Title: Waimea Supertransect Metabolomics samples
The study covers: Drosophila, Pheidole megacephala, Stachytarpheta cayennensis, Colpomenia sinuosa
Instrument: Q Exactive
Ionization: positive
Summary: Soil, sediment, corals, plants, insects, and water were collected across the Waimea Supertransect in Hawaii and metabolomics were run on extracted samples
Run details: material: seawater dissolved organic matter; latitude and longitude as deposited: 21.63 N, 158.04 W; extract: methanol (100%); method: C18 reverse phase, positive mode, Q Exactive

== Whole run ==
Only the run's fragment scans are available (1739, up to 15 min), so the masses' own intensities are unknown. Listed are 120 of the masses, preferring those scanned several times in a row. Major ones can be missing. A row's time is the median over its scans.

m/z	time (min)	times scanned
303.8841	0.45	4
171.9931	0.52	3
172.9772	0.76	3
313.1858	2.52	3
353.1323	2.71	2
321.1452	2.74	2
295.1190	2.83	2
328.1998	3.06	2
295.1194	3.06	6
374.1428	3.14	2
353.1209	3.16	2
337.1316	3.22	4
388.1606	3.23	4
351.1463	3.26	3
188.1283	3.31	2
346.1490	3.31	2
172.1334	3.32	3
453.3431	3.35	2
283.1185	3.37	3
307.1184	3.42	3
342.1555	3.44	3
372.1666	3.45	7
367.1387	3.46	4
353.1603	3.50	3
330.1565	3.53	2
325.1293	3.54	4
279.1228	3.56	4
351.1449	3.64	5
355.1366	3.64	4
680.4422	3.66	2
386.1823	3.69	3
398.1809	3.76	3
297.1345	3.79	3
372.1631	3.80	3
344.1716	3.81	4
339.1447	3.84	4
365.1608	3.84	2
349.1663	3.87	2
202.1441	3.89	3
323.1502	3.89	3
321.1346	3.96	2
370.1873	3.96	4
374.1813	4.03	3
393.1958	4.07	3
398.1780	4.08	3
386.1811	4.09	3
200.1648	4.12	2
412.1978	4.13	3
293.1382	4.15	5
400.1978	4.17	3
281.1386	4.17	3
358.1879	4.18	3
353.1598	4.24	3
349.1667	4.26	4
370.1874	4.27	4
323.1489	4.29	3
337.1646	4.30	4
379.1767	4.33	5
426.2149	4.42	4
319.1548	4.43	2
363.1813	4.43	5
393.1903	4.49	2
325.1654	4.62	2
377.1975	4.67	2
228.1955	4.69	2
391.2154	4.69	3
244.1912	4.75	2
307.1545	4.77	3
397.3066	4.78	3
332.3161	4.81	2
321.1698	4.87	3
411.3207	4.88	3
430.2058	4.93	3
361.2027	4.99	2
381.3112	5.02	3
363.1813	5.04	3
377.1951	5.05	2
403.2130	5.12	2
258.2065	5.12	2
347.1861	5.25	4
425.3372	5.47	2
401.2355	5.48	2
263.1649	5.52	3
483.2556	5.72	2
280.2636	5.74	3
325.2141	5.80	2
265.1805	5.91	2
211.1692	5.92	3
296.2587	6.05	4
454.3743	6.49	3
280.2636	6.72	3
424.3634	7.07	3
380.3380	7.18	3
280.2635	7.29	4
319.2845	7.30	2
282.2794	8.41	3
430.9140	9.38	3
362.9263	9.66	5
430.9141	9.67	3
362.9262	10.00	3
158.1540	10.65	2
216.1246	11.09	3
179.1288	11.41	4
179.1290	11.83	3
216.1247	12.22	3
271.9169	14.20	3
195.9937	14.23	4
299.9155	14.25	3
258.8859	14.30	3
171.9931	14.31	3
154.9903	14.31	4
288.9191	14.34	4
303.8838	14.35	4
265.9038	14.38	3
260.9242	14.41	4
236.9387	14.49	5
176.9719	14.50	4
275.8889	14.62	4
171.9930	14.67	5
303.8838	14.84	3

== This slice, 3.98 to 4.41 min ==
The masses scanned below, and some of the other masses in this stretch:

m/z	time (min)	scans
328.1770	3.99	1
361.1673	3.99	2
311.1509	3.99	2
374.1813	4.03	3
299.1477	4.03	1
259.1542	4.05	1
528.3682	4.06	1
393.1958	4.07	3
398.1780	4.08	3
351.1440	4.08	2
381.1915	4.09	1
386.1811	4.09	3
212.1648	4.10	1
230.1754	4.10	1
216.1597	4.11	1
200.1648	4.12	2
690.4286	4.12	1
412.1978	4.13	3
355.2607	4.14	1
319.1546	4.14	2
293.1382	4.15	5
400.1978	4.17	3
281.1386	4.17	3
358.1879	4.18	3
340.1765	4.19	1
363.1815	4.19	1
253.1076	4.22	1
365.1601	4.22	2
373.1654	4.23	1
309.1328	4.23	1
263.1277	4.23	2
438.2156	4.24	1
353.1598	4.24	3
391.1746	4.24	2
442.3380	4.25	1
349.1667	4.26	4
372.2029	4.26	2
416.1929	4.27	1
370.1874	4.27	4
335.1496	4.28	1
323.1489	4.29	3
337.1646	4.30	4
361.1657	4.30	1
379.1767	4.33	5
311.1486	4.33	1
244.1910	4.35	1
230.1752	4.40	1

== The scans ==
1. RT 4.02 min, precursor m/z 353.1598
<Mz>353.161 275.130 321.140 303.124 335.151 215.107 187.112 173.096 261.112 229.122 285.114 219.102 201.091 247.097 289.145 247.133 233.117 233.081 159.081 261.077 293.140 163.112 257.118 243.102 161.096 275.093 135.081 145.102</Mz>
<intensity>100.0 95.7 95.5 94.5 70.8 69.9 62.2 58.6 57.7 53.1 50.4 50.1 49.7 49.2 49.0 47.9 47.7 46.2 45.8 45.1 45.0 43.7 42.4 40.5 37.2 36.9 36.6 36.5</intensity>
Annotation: Fragments: 303.124 C17H19O5+, 275.130 C16H19O4+. Ion C18H25O7+, likely [M+H]+ of C18H24O7; structure open. Estimated probability 0.84.

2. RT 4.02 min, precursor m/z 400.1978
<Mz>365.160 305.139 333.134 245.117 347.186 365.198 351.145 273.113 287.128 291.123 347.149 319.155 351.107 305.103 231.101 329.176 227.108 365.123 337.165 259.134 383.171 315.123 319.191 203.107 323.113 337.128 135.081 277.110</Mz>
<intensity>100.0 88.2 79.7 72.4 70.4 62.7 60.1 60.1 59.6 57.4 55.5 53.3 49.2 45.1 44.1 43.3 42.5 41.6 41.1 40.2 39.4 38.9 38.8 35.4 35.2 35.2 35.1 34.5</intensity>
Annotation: Peaks explained: 365.160 C19H25O7+, 351.145 C18H23O7+, 333.134 C18H21O6+, 305.139 C17H21O5+. Ion C19H30NO8+, likely [M+NH4]+ of C19H26O8; structure open. Estimated probability 0.95.

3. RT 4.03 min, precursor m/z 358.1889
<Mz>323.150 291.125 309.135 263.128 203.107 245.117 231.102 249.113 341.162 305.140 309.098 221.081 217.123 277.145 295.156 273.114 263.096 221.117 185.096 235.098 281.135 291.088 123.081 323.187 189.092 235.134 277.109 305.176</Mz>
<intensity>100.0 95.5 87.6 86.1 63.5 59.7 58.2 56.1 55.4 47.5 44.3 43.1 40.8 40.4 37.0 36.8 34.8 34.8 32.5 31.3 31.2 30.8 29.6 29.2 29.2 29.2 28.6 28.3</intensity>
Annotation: Likely calcium adduct ion: CaC16H32NO5+. Estimated probability 0.62.

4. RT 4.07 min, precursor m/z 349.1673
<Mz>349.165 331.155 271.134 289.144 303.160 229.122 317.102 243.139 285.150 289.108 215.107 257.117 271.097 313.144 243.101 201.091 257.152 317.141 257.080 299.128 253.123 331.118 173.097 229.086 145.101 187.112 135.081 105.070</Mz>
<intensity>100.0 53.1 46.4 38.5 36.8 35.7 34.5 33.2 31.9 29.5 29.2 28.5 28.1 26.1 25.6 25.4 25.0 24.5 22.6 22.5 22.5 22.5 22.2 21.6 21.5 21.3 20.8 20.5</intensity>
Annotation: Assigned ions: 331.155 C19H23O5+, 271.134 C17H19O3+. Composition C19H25O6+; not identified further. Estimated probability 1.00.

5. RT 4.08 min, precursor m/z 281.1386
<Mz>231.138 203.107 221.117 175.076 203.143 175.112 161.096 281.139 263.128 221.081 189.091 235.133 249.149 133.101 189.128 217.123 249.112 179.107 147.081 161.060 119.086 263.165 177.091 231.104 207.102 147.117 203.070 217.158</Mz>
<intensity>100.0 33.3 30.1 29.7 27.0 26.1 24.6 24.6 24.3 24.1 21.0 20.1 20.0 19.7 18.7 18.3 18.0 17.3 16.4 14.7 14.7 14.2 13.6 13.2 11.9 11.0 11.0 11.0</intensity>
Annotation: Assigned product ions: 221.117 C13H17O3+, 203.143 C14H19O+, 203.107 C13H15O2+, 175.076 C11H11O2+. Composition C15H21O5+; not identified further. Estimated probability 1.00.

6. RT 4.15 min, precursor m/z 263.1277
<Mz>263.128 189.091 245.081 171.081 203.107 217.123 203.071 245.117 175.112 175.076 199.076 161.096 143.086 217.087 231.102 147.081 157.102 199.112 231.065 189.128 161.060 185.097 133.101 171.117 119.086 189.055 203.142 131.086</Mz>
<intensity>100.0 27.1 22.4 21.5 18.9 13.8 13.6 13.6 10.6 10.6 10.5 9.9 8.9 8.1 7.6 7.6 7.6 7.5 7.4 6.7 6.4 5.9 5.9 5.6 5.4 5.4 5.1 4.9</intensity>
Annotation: Fragments: 189.091 C12H13O2+, 171.081 C12H11O+. Composition C15H19O4+; not identified further. Estimated probability 1.00.

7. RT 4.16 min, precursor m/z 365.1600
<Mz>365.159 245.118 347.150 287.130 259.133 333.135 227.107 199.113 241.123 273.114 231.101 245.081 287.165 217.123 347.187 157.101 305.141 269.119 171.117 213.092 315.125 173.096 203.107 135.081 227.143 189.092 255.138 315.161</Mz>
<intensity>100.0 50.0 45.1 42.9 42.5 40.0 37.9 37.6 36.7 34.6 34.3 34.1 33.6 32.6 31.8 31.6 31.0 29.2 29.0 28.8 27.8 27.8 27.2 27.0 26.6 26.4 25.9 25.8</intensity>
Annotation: Comes out with scan 2, and together they fit one molecule, C19H26O8, as [M+NH4]+ there and [M+H-H2O]+ here. That would make the ion C19H25O7+.

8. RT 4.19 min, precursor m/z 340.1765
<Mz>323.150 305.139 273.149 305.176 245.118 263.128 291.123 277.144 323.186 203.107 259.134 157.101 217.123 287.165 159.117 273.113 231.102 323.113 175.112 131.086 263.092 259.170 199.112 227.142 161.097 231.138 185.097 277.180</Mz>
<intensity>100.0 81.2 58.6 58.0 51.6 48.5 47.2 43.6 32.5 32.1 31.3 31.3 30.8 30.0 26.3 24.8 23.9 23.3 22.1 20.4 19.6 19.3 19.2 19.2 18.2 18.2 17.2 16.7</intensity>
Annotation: Fragment formulas: 323.150 C17H23O6+, 305.139 C17H21O5+, 291.123 C16H19O5+, 277.144 C16H21O4+, 263.128 C15H19O4+, 245.118 C15H17O3+. Ion C17H26NO6+, likely [M+NH4]+ of C17H22O6; structure open. Estimated probability 0.93.

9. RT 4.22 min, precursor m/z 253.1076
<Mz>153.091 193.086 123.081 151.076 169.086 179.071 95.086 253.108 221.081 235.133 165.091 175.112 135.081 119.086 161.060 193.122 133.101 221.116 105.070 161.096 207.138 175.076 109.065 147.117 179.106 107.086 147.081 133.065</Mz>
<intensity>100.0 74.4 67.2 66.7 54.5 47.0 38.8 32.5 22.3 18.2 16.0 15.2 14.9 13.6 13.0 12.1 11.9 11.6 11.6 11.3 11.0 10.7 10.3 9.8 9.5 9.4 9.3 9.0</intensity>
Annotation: Assigned ions: 193.086 C11H13O3+, 153.091 C9H13O2+, 151.076 C9H11O2+, 123.081 C8H11O+. Composition C13H17O5+; not identified further. Estimated probability 0.99.

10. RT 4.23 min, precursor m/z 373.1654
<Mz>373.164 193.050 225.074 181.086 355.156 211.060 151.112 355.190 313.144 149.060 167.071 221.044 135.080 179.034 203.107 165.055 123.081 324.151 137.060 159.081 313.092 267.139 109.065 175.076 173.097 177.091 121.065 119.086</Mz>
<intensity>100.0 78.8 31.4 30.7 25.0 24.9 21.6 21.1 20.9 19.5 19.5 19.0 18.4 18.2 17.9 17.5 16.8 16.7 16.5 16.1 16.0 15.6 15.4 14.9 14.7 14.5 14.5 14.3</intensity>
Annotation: Fragment formulas: 355.156 C21H23O5+, 211.060 C10H11O5+, 193.050 C10H9O4+, 181.086 C10H13O3+. Ion C21H25O6+, likely [M+H]+ of C21H24O6; structure open. Estimated probability 0.72.

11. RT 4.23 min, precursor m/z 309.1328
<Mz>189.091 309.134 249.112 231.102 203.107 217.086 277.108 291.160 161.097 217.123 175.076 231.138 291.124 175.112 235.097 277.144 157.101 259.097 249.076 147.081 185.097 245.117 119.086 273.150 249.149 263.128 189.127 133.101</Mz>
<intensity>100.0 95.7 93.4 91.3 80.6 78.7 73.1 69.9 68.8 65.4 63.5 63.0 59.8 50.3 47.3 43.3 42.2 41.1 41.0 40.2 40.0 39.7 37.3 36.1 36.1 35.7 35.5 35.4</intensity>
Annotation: Fragments: 249.112 C14H17O4+, 231.102 C14H15O3+, 203.107 C13H15O2+, 189.091 C12H13O2+. Ion C16H21O6+, likely [M+H]+ of C16H20O6; structure open. Estimated probability 0.83.

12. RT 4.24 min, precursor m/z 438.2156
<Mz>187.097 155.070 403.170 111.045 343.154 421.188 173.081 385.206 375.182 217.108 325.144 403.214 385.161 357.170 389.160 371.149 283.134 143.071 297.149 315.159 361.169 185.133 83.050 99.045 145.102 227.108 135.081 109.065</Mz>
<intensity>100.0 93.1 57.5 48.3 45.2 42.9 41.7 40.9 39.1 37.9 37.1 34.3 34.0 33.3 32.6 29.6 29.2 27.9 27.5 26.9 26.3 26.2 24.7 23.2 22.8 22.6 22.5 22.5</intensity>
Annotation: Fragment formulas: 187.097 C9H15O4+, 155.070 C8H11O3+, 111.045 C6H7O2+. Ion C22H32NO8+, likely [M+NH4]+ of C22H28O8; structure open. Estimated probability 0.95.

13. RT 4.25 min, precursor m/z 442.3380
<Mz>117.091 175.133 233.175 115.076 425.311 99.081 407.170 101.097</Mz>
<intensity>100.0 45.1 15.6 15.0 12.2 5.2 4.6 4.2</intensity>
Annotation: Fragment formulas: 425.311 C21H45O8+, 233.175 C12H25O4+, 175.133 C9H19O3+, 117.091 C6H13O2+, 115.076 C6H11O2+, 99.081 C6H11O+. [M+NH4]+ of C21H44O8; best candidate, uncertain: PPG (7), CC(O)COC(C)COC(C)COC(C)COC(C)COC(C)COC(C)CO. Estimated probability 0.66. Likely class: Organooxygen compounds.
Candidates for C21H44O8 [M+NH4]+, with the chance of each: PPG (7), CC(O)COC(C)COC(C)COC(C)COC(C)COC(C)COC(C)CO (0.66) | CC(O)COCC(C)OCC(C)OCC(C)OCC(C)OCC(C)OCC(C)O (0.04) | not listed (0.30)

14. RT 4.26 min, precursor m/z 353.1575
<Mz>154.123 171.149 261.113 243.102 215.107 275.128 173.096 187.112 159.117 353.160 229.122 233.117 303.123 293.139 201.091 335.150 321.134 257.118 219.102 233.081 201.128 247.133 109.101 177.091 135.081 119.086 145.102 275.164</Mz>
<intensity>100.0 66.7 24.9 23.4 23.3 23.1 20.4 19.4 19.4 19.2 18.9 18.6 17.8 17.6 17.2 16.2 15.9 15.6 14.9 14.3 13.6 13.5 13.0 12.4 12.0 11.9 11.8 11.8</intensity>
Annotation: Assigned product ions: 261.113 C15H17O4+, 243.102 C15H15O3+, 215.107 C14H15O2+. Ion C18H25O7+, likely [M+H]+ of C18H24O7; structure open. Estimated probability 0.86.

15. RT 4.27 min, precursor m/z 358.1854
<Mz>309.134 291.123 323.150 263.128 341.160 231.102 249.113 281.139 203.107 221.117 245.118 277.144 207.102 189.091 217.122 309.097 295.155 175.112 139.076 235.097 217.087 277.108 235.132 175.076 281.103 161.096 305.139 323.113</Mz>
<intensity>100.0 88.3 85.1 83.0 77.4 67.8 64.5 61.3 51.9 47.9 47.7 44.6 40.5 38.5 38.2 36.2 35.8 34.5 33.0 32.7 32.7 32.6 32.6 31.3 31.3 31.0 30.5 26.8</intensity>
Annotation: Ion C17H28NO7+, likely [M+NH4]+ of C17H24O7; structure open. Estimated probability 0.98. Likely class: Prenol lipids.

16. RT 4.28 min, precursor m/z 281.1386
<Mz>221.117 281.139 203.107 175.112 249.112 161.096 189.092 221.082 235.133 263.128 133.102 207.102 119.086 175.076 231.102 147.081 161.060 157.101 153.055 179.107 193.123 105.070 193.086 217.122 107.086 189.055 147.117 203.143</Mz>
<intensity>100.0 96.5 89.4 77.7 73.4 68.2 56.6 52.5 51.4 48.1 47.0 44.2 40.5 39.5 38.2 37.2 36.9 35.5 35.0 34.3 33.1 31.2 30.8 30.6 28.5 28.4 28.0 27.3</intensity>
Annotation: Assigned product ions: 221.117 C13H17O3+, 203.107 C13H15O2+. Composition C15H21O5+; not identified further. Estimated probability 1.00.

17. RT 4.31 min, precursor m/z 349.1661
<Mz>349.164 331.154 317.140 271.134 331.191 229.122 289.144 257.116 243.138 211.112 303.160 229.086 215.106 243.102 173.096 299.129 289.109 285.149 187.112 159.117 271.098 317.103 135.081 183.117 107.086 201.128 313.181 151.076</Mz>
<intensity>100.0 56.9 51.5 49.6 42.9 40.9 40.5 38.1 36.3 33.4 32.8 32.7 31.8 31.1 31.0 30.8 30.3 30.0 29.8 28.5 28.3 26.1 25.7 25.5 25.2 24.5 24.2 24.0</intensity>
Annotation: Assigned ions: 331.154 C19H23O5+, 317.140 C18H21O5+, 289.144 C17H21O4+, 271.134 C17H19O3+, 243.138 C16H19O2+, 229.122 C15H17O2+. Composition C19H25O6+; not identified further. Estimated probability 1.00.

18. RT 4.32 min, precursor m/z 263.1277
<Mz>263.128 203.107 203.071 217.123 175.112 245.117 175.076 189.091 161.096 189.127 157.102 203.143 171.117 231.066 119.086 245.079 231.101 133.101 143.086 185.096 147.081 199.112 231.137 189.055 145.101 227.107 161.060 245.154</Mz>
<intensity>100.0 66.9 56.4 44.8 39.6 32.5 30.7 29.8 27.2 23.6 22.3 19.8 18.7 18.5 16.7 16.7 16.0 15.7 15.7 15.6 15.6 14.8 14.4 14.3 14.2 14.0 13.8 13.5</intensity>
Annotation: Assigned product ions: 217.123 C14H17O2+, 203.107 C13H15O2+, 203.071 C12H11O3+. Composition C15H19O4+; not identified further. Estimated probability 1.00.

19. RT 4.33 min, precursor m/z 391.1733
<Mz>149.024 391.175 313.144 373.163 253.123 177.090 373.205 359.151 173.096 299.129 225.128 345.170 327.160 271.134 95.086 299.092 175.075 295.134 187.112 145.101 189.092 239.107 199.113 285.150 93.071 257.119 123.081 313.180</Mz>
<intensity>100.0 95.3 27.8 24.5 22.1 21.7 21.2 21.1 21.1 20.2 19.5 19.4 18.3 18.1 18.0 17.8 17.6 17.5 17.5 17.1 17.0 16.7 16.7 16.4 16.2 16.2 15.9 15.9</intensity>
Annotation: Ion C21H27O7+, likely [M+H]+ of C21H26O7; structure open. A better scan would help confirm this. Estimated probability 0.72.

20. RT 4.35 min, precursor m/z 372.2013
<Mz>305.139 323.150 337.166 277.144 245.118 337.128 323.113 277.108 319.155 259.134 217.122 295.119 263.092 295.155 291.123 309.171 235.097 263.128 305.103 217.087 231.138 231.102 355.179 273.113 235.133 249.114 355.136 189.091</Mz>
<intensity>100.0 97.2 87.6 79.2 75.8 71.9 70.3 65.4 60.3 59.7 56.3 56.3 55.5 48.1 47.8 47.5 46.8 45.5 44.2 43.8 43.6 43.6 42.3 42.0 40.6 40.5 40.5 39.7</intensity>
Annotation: Ion C18H30NO7+, likely [M+NH4]+ of C18H26O7; structure open. Estimated probability 0.99. Likely class: Prenol lipids.

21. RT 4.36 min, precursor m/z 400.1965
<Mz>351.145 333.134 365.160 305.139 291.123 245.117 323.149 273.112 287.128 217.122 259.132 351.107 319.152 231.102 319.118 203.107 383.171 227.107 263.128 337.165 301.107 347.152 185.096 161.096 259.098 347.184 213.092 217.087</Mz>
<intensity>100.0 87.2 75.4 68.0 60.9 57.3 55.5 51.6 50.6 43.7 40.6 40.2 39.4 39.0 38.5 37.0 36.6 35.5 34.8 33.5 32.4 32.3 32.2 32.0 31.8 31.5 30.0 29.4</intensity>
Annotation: Fragments: 365.160 C19H25O7+, 351.145 C18H23O7+, 333.134 C18H21O6+, 323.149 C17H23O6+, 305.139 C17H21O5+, 291.123 C16H19O5+. Ion C19H30NO8+, likely [M+NH4]+ of C19H26O8; structure open. Estimated probability 0.94.

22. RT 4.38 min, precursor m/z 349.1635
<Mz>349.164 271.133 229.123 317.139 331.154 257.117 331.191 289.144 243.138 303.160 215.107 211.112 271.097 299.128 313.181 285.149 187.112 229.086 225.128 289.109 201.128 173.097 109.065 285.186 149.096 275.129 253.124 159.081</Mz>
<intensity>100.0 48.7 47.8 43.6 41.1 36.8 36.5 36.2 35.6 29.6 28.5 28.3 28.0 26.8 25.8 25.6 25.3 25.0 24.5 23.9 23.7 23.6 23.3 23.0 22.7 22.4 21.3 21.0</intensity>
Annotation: Assigned product ions: 331.154 C19H23O5+, 317.139 C18H21O5+, 289.144 C17H21O4+, 271.133 C17H19O3+, 257.117 C16H17O3+, 229.123 C15H17O2+. Composition C19H25O6+; not identified further. Estimated probability 1.00.

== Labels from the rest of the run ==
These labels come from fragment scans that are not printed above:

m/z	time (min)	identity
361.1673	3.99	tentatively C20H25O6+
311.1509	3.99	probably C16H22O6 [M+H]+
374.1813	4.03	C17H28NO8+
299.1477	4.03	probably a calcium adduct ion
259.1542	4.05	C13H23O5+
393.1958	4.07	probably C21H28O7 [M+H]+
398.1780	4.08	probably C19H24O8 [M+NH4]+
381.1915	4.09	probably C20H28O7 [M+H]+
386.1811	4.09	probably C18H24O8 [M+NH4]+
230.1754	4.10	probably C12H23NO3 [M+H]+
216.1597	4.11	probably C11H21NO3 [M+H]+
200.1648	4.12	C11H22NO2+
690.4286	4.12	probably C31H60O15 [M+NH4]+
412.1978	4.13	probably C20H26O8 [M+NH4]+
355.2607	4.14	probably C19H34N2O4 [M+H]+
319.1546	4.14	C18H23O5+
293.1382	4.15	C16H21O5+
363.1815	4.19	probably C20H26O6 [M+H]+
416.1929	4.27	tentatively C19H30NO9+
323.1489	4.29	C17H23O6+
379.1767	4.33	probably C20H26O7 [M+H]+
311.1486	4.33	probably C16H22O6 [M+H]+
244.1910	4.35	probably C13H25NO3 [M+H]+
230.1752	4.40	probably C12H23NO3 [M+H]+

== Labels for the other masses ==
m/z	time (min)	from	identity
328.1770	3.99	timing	probably [M+NH4]+ of the molecule that gives 311.1509 (C16H22O6)
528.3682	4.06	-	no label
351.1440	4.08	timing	probably [M+H-H2O]+ of the molecule that gives 386.1811 (C18H24O8)
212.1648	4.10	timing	probably [M+H-H2O]+ of the molecule that gives 230.1754 (C12H23NO3)
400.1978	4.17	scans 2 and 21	probably C19H26O8 [M+NH4]+
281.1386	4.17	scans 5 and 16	C15H21O5+
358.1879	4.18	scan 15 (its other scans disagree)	probably C17H24O7 [M+NH4]+
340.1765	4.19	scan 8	probably C17H22O6 [M+NH4]+
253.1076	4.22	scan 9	C13H17O5+
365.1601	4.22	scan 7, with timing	probably [M+H-H2O]+ of the molecule that gives 400.1978 (C19H26O8)
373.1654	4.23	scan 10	probably C21H24O6 [M+H]+
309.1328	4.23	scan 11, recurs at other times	probably C16H20O6 [M+H]+ (perhaps background, or a peak's tail)
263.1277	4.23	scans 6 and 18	C15H19O4+
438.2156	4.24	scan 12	probably C22H28O8 [M+NH4]+
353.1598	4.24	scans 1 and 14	probably C18H24O7 [M+H]+
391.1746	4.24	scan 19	probably C21H26O7 [M+H]+
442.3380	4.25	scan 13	tentatively PPG (7), C21H44O8 [M+NH4]+, usually a lab contaminant
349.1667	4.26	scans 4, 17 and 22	C19H25O6+
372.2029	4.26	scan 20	probably C18H26O7 [M+NH4]+
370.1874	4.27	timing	probably [M+NH4]+ of the molecule that gives 353.1598 (C18H24O7)
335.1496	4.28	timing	probably [M+H-H2O]+ of the molecule that gives 353.1598 (C18H24O7)
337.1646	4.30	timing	probably [M+H-H2O]+ of the molecule that gives 372.2029 (C18H26O7)
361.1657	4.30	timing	probably [M+H-H2O]+ of the molecule that gives 379.1767 (C20H26O7)

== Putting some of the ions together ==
- At 3.99 min, 2 masses probably come from one molecule, C16H22O6: 311.1509 [M+H]+ and 328.1770 [M+NH4]+.
- At 4.09 min, 2 masses probably come from one molecule, C18H24O8: 386.1811 [M+NH4]+ and 351.1440 [M+H-H2O]+.
- At 4.10 min, 2 masses probably come from one molecule, C12H23NO3: 230.1754 [M+H]+ and 212.1648 [M+H-H2O]+.
- At 4.17 min, 2 masses probably come from one molecule, C19H26O8: 400.1978 [M+NH4]+ and 365.1601 [M+H-H2O]+.
- At 4.24 min, 3 masses probably come from one molecule, C18H24O7: 353.1598 [M+H]+, 370.1874 [M+NH4]+ and 335.1496 [M+H-H2O]+.
- At 4.26 min, 2 masses probably come from one molecule, C18H26O7: 372.2029 [M+NH4]+ and 337.1646 [M+H-H2O]+.
- At 4.33 min, 2 masses probably come from one molecule, C20H26O7: 379.1767 [M+H]+ and 361.1657 [M+H-H2O]+.